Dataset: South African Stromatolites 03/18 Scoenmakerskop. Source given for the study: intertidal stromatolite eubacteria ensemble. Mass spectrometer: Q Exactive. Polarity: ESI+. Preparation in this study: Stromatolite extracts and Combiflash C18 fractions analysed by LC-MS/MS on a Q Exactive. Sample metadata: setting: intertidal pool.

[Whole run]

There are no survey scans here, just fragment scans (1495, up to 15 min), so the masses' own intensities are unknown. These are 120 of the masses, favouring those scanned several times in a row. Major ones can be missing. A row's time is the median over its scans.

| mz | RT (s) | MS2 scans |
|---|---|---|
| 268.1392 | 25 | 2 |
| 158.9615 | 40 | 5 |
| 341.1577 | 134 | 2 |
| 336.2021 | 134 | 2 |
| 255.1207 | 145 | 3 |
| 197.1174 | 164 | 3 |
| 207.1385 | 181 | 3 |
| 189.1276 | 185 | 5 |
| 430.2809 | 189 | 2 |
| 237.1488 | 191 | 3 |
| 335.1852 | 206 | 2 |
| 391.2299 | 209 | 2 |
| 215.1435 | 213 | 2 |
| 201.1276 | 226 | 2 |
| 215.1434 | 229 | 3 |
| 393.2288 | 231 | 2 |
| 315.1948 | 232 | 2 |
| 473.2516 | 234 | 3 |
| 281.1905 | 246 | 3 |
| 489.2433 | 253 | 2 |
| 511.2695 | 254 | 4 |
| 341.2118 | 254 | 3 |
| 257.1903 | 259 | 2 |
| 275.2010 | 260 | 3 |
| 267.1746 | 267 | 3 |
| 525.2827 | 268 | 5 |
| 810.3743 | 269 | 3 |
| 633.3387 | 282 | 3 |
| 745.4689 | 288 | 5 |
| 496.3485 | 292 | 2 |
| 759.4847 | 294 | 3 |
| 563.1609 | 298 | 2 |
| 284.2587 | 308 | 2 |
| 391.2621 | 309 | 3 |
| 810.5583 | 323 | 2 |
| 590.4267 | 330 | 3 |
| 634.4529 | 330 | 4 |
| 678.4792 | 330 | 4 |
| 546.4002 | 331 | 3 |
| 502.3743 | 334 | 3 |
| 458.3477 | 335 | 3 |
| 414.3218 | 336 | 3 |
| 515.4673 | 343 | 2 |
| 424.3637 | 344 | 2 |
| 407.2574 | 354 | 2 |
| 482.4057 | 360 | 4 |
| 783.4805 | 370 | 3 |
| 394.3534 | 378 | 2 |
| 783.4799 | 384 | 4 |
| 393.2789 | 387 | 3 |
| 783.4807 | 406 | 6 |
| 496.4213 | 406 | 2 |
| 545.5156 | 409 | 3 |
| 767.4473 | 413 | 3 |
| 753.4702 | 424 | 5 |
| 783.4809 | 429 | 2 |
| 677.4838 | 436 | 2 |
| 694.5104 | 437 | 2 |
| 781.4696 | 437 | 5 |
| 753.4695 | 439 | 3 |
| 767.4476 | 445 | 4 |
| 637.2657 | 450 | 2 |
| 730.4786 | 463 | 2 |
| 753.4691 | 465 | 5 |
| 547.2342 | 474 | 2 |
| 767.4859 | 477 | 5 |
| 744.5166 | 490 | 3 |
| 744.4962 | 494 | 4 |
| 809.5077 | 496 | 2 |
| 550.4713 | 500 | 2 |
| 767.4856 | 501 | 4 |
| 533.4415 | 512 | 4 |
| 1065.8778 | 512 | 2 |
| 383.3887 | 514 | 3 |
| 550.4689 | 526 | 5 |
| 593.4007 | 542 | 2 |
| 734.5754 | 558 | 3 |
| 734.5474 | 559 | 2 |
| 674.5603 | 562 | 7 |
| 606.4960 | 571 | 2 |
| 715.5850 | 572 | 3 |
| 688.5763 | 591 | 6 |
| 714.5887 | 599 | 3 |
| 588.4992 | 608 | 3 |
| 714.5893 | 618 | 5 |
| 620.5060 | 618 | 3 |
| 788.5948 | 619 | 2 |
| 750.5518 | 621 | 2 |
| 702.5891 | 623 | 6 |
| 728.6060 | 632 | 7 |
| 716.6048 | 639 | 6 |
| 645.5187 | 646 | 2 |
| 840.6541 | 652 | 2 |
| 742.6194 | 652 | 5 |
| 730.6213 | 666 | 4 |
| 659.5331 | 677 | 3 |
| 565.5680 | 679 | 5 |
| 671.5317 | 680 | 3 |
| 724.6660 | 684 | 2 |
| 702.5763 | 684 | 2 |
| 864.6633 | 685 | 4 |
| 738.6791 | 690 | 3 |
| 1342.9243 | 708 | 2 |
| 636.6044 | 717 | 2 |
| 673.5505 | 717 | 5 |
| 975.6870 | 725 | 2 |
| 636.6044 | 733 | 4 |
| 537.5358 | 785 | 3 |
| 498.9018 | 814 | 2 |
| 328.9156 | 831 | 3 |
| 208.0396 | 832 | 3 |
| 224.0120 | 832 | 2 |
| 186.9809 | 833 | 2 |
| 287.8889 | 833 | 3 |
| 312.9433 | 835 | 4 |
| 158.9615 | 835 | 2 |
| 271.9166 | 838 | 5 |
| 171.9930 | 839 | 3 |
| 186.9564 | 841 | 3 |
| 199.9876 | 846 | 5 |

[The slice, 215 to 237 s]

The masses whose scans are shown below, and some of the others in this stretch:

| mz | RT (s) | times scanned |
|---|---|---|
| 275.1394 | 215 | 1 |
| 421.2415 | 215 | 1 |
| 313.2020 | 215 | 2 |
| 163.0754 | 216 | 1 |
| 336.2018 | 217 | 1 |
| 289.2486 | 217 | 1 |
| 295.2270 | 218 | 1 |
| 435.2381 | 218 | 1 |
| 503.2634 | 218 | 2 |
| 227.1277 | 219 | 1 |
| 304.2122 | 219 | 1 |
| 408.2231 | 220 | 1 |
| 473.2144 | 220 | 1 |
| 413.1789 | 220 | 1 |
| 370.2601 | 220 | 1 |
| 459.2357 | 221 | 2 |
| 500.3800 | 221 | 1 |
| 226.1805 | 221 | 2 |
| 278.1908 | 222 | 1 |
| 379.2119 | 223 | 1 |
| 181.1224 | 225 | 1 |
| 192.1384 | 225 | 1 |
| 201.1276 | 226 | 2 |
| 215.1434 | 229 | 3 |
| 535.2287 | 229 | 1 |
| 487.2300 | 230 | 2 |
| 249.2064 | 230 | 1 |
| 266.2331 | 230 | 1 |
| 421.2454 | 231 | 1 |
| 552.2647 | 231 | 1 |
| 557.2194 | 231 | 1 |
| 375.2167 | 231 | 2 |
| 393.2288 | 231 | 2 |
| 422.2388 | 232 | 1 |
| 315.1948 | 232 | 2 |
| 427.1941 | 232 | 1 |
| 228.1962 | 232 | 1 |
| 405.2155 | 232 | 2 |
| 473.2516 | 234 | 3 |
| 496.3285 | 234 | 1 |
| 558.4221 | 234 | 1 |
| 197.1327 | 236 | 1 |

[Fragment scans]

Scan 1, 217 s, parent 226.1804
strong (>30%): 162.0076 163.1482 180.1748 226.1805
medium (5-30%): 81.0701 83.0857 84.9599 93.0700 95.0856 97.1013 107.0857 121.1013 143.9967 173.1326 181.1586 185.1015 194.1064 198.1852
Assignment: Best ion formula, uncertain: C13H24NO2+.
Fragment ions: 81.0701 = C6H9+ (loss of C7H15NO2) | 83.0857 = C6H11+ (loss of C7H13NO2) | 93.0700 = C7H9+ (loss of C6H15NO2) | 95.0856 = C7H11+ (loss of C6H13NO2) | 97.1013 = C7H13+ (loss of C6H11NO2) | 107.0857 = C8H11+ (loss of C5H13NO2) | 121.1013 = C9H13+ (loss of C4H11NO2) | 163.1482 = C12H19+ (loss of CH5NO2) | 173.1326 = C13H17+ (loss of 2 H2O + NH3) | 180.1748 = C12H22N+ (loss of CH2O2) | 181.1586 = C12H21O+ (loss of CH3NO) | 198.1852 = C12H24NO+ (loss of CO) | 226.1805 = C13H24NO2+ precursor

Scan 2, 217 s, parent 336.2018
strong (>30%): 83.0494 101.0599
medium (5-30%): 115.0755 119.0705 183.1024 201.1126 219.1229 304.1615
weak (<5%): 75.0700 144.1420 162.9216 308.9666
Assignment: Ion C15H30NO7+, likely [M+NH4]+ of C15H26O7; structure open.
Fragment ions: 83.0494 = C5H7O+ | 101.0599 = C5H9O2+ | 115.0755 = C6H11O2+ | 119.0705 = C5H11O3+ | 183.1024 = C10H15O3+ | 201.1126 = C10H17O4+ (loss of C5H13NO3) | 219.1229 = C10H19O5+ (loss of C5H11NO2)

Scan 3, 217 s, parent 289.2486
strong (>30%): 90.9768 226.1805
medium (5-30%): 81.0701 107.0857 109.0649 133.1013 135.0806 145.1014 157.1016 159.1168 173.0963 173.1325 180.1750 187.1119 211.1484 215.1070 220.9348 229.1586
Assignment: Small ions: 81.0701 C6H9+.

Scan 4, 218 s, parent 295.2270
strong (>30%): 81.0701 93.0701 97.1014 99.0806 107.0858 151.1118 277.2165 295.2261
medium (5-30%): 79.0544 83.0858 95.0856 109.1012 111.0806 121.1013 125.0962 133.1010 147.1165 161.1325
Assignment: Composition C18H31O3+; not identified further.
Fragment ions: 79.0544 = C6H7+ | 81.0701 = C6H9+ | 83.0858 = C6H11+ | 93.0701 = C7H9+ | 95.0856 = C7H11+ | 97.1014 = C7H13+ (loss of C11H18O3) | 99.0806 = C6H11O+ (loss of C12H20O2) | 107.0858 = C8H11+ (loss of C10H20O3) | 109.1012 = C8H13+ (loss of C10H18O3) | 111.0806 = C7H11O+ (loss of C11H20O2) | 121.1013 = C9H13+ (loss of C9H18O3) | 125.0962 = C8H13O+ (loss of C10H18O2) | 133.1010 = C10H13+ (loss of C8H18O3) | 147.1165 = C11H15+ (loss of C7H16O3) | 151.1118 = C10H15O+ (loss of C8H16O2) | 161.1325 = C12H17+ (loss of C6H14O3) | 277.2165 = C18H29O2+ (loss of H2O) | 295.2261 = C18H31O3+ precursor

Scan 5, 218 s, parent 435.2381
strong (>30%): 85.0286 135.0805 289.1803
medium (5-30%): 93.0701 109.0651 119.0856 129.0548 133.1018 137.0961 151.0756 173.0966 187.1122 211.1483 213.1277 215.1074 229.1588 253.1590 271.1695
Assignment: Tentative formulas, best first: C24H35O7+ 0.84. If right, neutral C24H34O7, [M+H]+. Assuming C24H35O7+: assigned ions: 289.1803 C18H25O3+, 271.1695 C18H23O2+, 253.1590 C18H21O+, 229.1588 C16H21O+, 215.1074 C14H15O2+, 213.1277 C15H17O+, 211.1483 C16H19+, 187.1122 C13H15O+, 173.0966 C12H13O+, 151.0756 C9H11O2+, 137.0961 C9H13O+, 135.0805 C9H11O+, 133.1018 C10H13+, 129.0548 C6H9O3+, 119.0856 C9H11+, 109.0651 C7H9O+, 93.0701 C7H9+, 85.0286 C4H5O2+. Neutral losses: C6H10O4 to 289.1803.

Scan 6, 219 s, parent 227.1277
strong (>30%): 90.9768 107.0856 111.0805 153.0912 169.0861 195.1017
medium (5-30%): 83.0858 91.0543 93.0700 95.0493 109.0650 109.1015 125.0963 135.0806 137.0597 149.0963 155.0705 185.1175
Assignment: Composition C12H19O4+; not identified further. Likely class: Keto acids and derivatives.
Fragment ions: 83.0858 = C6H11+ (loss of C6H8O4) | 91.0543 = C7H7+ (loss of C5H12O4) | 93.0700 = C7H9+ (loss of C5H10O4) | 95.0493 = C6H7O+ (loss of C6H12O3) | 107.0856 = C8H11+ (loss of C4H8O4) | 109.0650 = C7H9O+ (loss of C5H10O3) | 109.1015 = C8H13+ (loss of C4H6O4) | 111.0805 = C7H11O+ (loss of C5H8O3) | 125.0963 = C8H13O+ (loss of C4H6O3) | 135.0806 = C9H11O+ (loss of C3H8O3) | 137.0597 = C8H9O2+ (loss of C4H10O2) | 149.0963 = C10H13O+ (loss of C2H6O3) | 153.0912 = C9H13O2+ (loss of C3H6O2) | 155.0705 = C8H11O3+ (loss of C4H8O) | 169.0861 = C9H13O3+ (loss of C3H6O) | 185.1175 = C10H17O3+ (loss of C2H2O) | 195.1017 = C11H15O3+ (loss of CH4O)

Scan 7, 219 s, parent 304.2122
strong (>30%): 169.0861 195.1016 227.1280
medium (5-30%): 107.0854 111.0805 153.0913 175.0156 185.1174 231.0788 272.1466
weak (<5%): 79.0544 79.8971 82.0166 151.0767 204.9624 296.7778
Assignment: Best ion formula, uncertain: C15H30NO5+. Some main peaks are unassigned, so the spectrum may be mixed.

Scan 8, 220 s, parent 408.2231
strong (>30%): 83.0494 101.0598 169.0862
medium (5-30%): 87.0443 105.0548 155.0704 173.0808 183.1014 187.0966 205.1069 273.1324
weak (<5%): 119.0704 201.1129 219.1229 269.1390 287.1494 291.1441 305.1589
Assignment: Ion C18H34NO9+, likely [M+NH4]+ of C18H30O9; structure open. Likely class: Carboxylic acids and derivatives.
Fragment ions: 83.0494 = C5H7O+ | 87.0443 = C4H7O2+ | 101.0598 = C5H9O2+ | 105.0548 = C4H9O3+ | 119.0704 = C5H11O3+ | 155.0704 = C8H11O3+ | 169.0862 = C9H13O3+ | 173.0808 = C8H13O4+ | 183.1014 = C10H15O3+ | 187.0966 = C9H15O4+ | 205.1069 = C9H17O5+ | 287.1494 = C14H23O6+ (loss of C4H11NO3) | 305.1589 = C14H25O7+ (loss of C4H9NO2)

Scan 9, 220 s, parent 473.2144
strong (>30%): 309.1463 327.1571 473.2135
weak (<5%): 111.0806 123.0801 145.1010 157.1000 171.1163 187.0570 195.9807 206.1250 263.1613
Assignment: Ion C24H34NaO8+, likely [M+Na]+ of C24H34O8; structure open.
Fragment ions: 111.0806 = C7H11O+ | 123.0801 = C8H11O+ | 145.1010 = C11H13+ | 171.1163 = C13H15+ | 187.0570 = C6H12NaO5+ | 263.1613 = C14H24NaO3+ | 309.1463 = C18H22NaO3+ (loss of C6H12O5) | 327.1571 = C18H24NaO4+ (loss of C6H10O4) | 473.2135 = C24H34NaO8+ precursor

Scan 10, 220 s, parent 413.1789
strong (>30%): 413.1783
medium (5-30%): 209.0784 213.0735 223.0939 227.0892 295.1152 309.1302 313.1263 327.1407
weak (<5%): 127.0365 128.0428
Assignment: Elutes with scan 8, and together they fit one molecule, C18H30O9, as [M+NH4]+ there and [M+Na]+ here. So this ion is probably C18H30NaO9+.
Fragment ions: 127.0365 = C4H8NaO3+ | 209.0784 = C9H14NaO4+ | 213.0735 = C8H14NaO5+ | 223.0939 = C10H16NaO4+ (loss of C8H14O5) | 227.0892 = C9H16NaO5+ (loss of C9H14O4) | 295.1152 = C13H20NaO6+ (loss of C5H10O3) | 309.1302 = C14H22NaO6+ (loss of C4H8O3) | 313.1263 = C13H22NaO7+ (loss of C5H8O2) | 327.1407 = C14H24NaO7+ (loss of C4H6O2) | 413.1783 = C18H30NaO9+ precursor

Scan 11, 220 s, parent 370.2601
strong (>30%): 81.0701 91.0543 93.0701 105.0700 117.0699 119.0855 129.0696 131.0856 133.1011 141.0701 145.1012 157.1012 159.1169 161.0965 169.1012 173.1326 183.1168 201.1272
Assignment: Composition C20H36NO5+; not identified further.
Fragment ions: 81.0701 = C6H9+ | 91.0543 = C7H7+ | 93.0701 = C7H9+ | 105.0700 = C8H9+ | 117.0699 = C9H9+ | 119.0855 = C9H11+ | 129.0696 = C10H9+ | 131.0856 = C10H11+ | 133.1011 = C10H13+ | 141.0701 = C11H9+ | 145.1012 = C11H13+ | 157.1012 = C12H13+ | 159.1169 = C12H15+ | 161.0965 = C11H13O+ | 169.1012 = C13H13+ | 173.1326 = C13H17+ | 183.1168 = C14H15+ | 201.1272 = C14H17O+

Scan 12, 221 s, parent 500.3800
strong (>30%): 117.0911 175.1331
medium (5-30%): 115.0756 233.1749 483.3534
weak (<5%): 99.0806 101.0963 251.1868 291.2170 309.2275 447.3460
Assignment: Likely PPG (8), CC(O)COC(C)COC(C)COC(C)COC(C)COC(C)COC(C)COC(C)CO (C24H50O9, [M+NH4]+). Likely class: Organooxygen compounds.
Chance of each structure for C24H50O9 [M+NH4]+: 0.77 PPG (8), CC(O)COC(C)COC(C)COC(C)COC(C)COC(C)COC(C)COC(C)CO | 0.05 OCCCOCCCOCCCOCCCOCCCOCCCOCCCOCCCO | 0.04 CC(O)COC(C)COC(C)COC(C)COCC(C)OCC(C)OCC(C)OCC(C)O | 0.14 other
Fragment ions: 99.0806 = C6H11O+ | 115.0756 = C6H11O2+ | 117.0911 = C6H13O2+ | 175.1331 = C9H19O3+ | 233.1749 = C12H25O4+ | 483.3534 = C24H51O9+ (loss of NH3)

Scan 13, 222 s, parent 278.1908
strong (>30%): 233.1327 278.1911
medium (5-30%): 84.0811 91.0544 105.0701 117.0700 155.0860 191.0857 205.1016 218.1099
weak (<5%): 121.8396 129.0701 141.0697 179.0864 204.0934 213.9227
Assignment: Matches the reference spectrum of Amitriptyline. Formula C20H23N, ion [M+H]+, structure CN(C)CCC=C1c2ccccc2CCc2ccccc21. Belongs to Dibenzocycloheptenes.
Fragment ions: 84.0811 = C5H10N+ (loss of C15H14) | 91.0544 = C7H7+ benzyl/tropylium | 105.0701 = C8H9+ (loss of C12H15N) | 117.0700 = C9H9+ (loss of C11H15N) | 129.0701 = C10H9+ (loss of C10H15N) | 141.0697 = C11H9+ (loss of C9H15N) | 155.0860 = C12H11+ (loss of C8H13N) | 179.0864 = C14H11+ (loss of C6H13N) | 191.0857 = C15H11+ (loss of C5H13N) | 205.1016 = C16H13+ from *C=C1c2ccccc2CCc2ccccc21 | 218.1099 = C17H14+• | 233.1327 = C18H17+ (loss of C2H7N) | 278.1911 = C20H24N+ precursor

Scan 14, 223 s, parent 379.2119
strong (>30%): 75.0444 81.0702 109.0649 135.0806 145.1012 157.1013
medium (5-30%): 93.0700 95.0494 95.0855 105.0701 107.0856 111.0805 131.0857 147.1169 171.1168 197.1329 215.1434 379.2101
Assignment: Composition C21H31O6+; not identified further.
Fragment ions: 75.0444 = C3H7O2+ | 81.0702 = C6H9+ | 93.0700 = C7H9+ | 95.0494 = C6H7O+ | 95.0855 = C7H11+ | 105.0701 = C8H9+ | 107.0856 = C8H11+ | 109.0649 = C7H9O+ | 111.0805 = C7H11O+ | 131.0857 = C10H11+ | 135.0806 = C9H11O+ | 145.1012 = C11H13+ | 147.1169 = C11H15+ | 157.1013 = C12H13+ | 171.1168 = C13H15+ | 197.1329 = C15H17+ (loss of C6H14O6) | 215.1434 = C15H19O+ (loss of C6H12O5) | 379.2101 = C21H31O6+ precursor

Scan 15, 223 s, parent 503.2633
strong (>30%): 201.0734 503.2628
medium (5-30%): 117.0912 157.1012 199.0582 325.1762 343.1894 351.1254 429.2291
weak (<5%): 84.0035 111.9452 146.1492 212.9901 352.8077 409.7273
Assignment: Small ions: 157.1012 C12H13+, 117.0912 C6H13O2+.

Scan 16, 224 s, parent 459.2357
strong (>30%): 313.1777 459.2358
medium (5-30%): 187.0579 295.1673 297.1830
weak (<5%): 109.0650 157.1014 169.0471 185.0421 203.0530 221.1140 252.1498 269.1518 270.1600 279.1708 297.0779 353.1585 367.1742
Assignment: Ion C24H36NaO7+, likely [M+Na]+ of C24H36O7; structure open.
Fragment ions: 109.0650 = C7H9O+ | 185.0421 = C6H10NaO5+ | 187.0579 = C6H12NaO5+ | 203.0530 = C6H12NaO6+ | 269.1518 = C16H22NaO2+ (loss of C8H14O5) | 295.1673 = C18H24NaO2+ (loss of C6H12O5) | 297.1830 = C18H26NaO2+ (loss of C6H10O5) | 313.1777 = C18H26NaO3+ (loss of C6H10O4) | 459.2358 = C24H36NaO7+ precursor

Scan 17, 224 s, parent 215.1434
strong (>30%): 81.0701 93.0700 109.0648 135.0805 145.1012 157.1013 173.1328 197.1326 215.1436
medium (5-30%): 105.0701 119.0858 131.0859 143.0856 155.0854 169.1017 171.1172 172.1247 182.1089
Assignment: Composition C15H19O+; not identified further. Likely class: Prenol lipids.
Fragment ions: 81.0701 = C6H9+ (loss of C9H10O) | 93.0700 = C7H9+ (loss of C8H10O) | 105.0701 = C8H9+ (loss of C7H10O) | 109.0648 = C7H9O+ (loss of C8H10) | 119.0858 = C9H11+ (loss of C6H8O) | 131.0859 = C10H11+ (loss of C5H8O) | 135.0805 = C9H11O+ (loss of C6H8) | 143.0856 = C11H11+ (loss of C4H8O) | 145.1012 = C11H13+ (loss of C4H6O) | 155.0854 = C12H11+ (loss of C3H8O) | 157.1013 = C12H13+ (loss of C3H6O) | 169.1017 = C13H13+ (loss of C2H6O) | 171.1172 = C13H15+ (loss of C2H4O) | 172.1247 = C13H16+• | 173.1328 = C13H17+ (loss of C2H2O) | 182.1089 = C14H14+• | 197.1326 = C15H17+ (loss of H2O) | 215.1436 = C15H19O+ precursor

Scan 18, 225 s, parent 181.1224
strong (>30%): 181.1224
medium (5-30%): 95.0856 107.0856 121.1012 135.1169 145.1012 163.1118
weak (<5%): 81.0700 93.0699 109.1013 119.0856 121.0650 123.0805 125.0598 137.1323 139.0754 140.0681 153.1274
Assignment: [M+H]+ of Dihydroactinidiolide (C11H16O2); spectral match. CC1(C)CCCC2(C)OC(=O)C=C12.
Fragment ions: 81.0700 = C6H9+ (loss of C5H8O2) | 93.0699 = C7H9+ (loss of C4H8O2) | 95.0856 = C7H11+ (loss of C4H6O2) | 107.0856 = C8H11+ (loss of C3H6O2) | 109.1013 = C8H13+ (loss of C3H4O2) | 119.0856 = C9H11+ (loss of C2H6O2) | 121.0650 = C8H9O+ (loss of C3H8O) | 121.1012 = C9H13+ (loss of C2H4O2) | 123.0805 = C8H11O+ (loss of C3H6O) | 125.0598 = C7H9O2+ (loss of C4H8) | 135.1169 = C10H15+ (loss of CH2O2) | 137.1323 = C10H17+ (loss of CO2) | 139.0754 = C8H11O2+ (loss of C3H6) | 145.1012 = C11H13+ (loss of 2 H2O) | 153.1274 = C10H17O+ (loss of CO) | 163.1118 = C11H15O+ (loss of H2O) | 181.1224 = C11H17O2+ precursor

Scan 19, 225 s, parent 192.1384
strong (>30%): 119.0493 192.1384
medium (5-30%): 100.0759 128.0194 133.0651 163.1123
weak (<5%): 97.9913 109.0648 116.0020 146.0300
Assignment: Composition C12H18NO+; not identified further. Likely class: Benzene and substituted derivatives.
Fragment ions: 100.0759 = C5H10NO+ (loss of C7H8) | 119.0493 = C8H7O+ (loss of C4H11N) | 133.0651 = C9H9O+ (loss of C3H9N) | 163.1123 = C11H15O+ (loss of CH3N) | 192.1384 = C12H18NO+ precursor

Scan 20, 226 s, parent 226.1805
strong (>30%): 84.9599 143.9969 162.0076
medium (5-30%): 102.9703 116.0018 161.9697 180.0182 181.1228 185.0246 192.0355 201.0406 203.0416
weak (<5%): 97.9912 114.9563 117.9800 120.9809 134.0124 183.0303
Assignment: Best ion formula, uncertain: C13H24NO2+. A better scan would help confirm this. Some main peaks are unassigned, so the spectrum may be mixed.

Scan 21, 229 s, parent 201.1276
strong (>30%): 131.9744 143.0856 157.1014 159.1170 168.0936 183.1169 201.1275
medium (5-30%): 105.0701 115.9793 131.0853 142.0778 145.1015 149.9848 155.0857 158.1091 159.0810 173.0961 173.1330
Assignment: Composition C14H17O+; not identified further.
Fragment ions: 105.0701 = C8H9+ (loss of C6H8O) | 131.0853 = C10H11+ (loss of C4H6O) | 142.0778 = C11H10+• | 143.0856 = C11H11+ (loss of C3H6O) | 145.1015 = C11H13+ (loss of C3H4O) | 155.0857 = C12H11+ (loss of C2H6O) | 157.1014 = C12H13+ (loss of C2H4O) | 158.1091 = C12H14+• | 159.0810 = C11H11O+ (loss of C3H6) | 159.1170 = C12H15+ (loss of C2H2O) | 168.0936 = C13H12+• | 173.0961 = C12H13O+ (loss of C2H4) | 173.1330 = C13H17+ (loss of CO) | 183.1169 = C14H15+ (loss of H2O) | 201.1275 = C14H17O+ precursor

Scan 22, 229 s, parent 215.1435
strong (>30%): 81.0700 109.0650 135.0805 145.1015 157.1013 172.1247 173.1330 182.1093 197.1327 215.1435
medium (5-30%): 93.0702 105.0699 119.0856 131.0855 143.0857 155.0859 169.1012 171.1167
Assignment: Composition C15H19O+; not identified further. Likely class: Prenol lipids.
Fragment ions: 81.0700 = C6H9+ (loss of C9H10O) | 93.0702 = C7H9+ (loss of C8H10O) | 105.0699 = C8H9+ (loss of C7H10O) | 109.0650 = C7H9O+ (loss of C8H10) | 119.0856 = C9H11+ (loss of C6H8O) | 131.0855 = C10H11+ (loss of C5H8O) | 135.0805 = C9H11O+ (loss of C6H8) | 143.0857 = C11H11+ (loss of C4H8O) | 145.1015 = C11H13+ (loss of C4H6O) | 155.0859 = C12H11+ (loss of C3H8O) | 157.1013 = C12H13+ (loss of C3H6O) | 169.1012 = C13H13+ (loss of C2H6O) | 171.1167 = C13H15+ (loss of C2H4O) | 172.1247 = C13H16+• | 173.1330 = C13H17+ (loss of C2H2O) | 182.1093 = C14H14+• | 197.1327 = C15H17+ (loss of H2O) | 215.1435 = C15H19O+ precursor

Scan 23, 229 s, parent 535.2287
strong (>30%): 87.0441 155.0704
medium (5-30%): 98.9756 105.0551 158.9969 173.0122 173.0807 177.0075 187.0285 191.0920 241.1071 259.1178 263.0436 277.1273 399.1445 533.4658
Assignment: Small ions: 155.0704 C8H11O3+, 105.0551 C4H9O3+, 87.0441 C4H7O2+.

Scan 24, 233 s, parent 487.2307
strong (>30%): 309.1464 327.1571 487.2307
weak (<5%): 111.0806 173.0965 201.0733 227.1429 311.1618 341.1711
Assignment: Unknown.

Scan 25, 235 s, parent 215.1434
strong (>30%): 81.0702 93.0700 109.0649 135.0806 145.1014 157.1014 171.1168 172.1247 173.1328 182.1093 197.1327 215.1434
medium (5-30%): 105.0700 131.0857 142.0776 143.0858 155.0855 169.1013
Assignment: Composition C15H19O+; not identified further.
Fragment ions: 81.0702 = C6H9+ (loss of C9H10O) | 93.0700 = C7H9+ (loss of C8H10O) | 105.0700 = C8H9+ (loss of C7H10O) | 109.0649 = C7H9O+ (loss of C8H10) | 131.0857 = C10H11+ (loss of C5H8O) | 135.0806 = C9H11O+ (loss of C6H8) | 142.0776 = C11H10+• | 143.0858 = C11H11+ (loss of C4H8O) | 145.1014 = C11H13+ (loss of C4H6O) | 155.0855 = C12H11+ (loss of C3H8O) | 157.1014 = C12H13+ (loss of C3H6O) | 169.1013 = C13H13+ (loss of C2H6O) | 171.1168 = C13H15+ (loss of C2H4O) | 172.1247 = C13H16+• | 173.1328 = C13H17+ (loss of C2H2O) | 182.1093 = C14H14+• | 197.1327 = C15H17+ (loss of H2O) | 215.1434 = C15H19O+ precursor

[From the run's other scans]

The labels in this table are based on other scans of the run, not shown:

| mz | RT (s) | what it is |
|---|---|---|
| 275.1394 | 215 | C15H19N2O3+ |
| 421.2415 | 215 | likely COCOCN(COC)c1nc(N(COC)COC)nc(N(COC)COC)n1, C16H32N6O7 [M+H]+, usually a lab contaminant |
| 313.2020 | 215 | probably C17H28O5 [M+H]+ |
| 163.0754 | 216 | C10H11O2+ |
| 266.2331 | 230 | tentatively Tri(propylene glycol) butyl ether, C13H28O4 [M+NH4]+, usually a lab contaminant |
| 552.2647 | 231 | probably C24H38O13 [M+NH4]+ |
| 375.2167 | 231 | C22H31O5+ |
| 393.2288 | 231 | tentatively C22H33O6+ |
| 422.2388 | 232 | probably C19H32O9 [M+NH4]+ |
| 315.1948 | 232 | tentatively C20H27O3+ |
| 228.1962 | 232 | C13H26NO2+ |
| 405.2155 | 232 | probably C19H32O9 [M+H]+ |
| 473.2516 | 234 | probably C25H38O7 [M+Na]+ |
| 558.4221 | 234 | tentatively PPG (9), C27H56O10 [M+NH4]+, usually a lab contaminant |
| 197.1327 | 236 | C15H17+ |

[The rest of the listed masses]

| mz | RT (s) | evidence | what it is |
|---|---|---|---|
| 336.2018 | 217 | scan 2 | probably C15H26O7 [M+NH4]+ |
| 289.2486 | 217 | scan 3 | unlabelled |
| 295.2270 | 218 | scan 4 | C18H31O3+ |
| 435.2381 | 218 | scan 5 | unlabelled |
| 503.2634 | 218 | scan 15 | unlabelled |
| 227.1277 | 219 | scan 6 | C12H19O4+ |
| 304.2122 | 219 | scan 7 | tentatively C15H30NO5+ (the spectrum may be mixed) |
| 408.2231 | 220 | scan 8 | probably C18H30O9 [M+NH4]+ |
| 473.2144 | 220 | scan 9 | probably C24H34O8 [M+Na]+ |
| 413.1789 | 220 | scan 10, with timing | probably [M+Na]+ of the molecule that gives 408.2231 (C18H30O9) |
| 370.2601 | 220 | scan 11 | C20H36NO5+ |
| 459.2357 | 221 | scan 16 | probably C24H36O7 [M+Na]+ |
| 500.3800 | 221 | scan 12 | likely PPG (8), C24H50O9 [M+NH4]+, usually a lab contaminant |
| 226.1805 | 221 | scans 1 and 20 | tentatively C13H24NO2+ |
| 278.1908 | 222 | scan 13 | putatively Amitriptyline, C20H23N [M+H]+ |
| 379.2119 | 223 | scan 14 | C21H31O6+ |
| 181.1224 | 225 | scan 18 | putatively Dihydroactinidiolide, C11H16O2 [M+H]+ |
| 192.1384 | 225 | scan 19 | C12H18NO+ |
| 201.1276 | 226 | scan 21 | C14H17O+ |
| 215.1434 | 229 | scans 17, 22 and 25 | C15H19O+ |
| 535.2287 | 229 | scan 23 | unlabelled |
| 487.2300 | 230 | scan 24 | unlabelled |
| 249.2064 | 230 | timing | probably [M+H]+ of the molecule that gives 266.2331 (tentatively Tri(propylene glycol) butyl ether), usually a lab contaminant |
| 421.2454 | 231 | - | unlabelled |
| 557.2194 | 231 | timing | probably [M+Na]+ of the molecule that gives 552.2647 (C24H38O13) |
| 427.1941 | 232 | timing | probably [M+Na]+ of the molecule that gives 422.2388 (C19H32O9) |
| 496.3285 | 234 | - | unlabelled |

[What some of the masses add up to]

- At 220 s, 2 masses probably come from one molecule, C18H30O9: 408.2231 [M+NH4]+ and 413.1789 [M+Na]+.
- At 230 s, 2 masses probably come from one molecule, tentatively Tri(propylene glycol) butyl ether (C13H28O4), usually a lab contaminant: 266.2331 [M+NH4]+ and 249.2064 [M+H]+.
- At 231 s, 2 masses probably come from one molecule, C24H38O13: 552.2647 [M+NH4]+ and 557.2194 [M+Na]+.
- At 232 s, 2 masses probably come from one molecule, C19H32O9: 422.2388 [M+NH4]+ and 427.1941 [M+Na]+.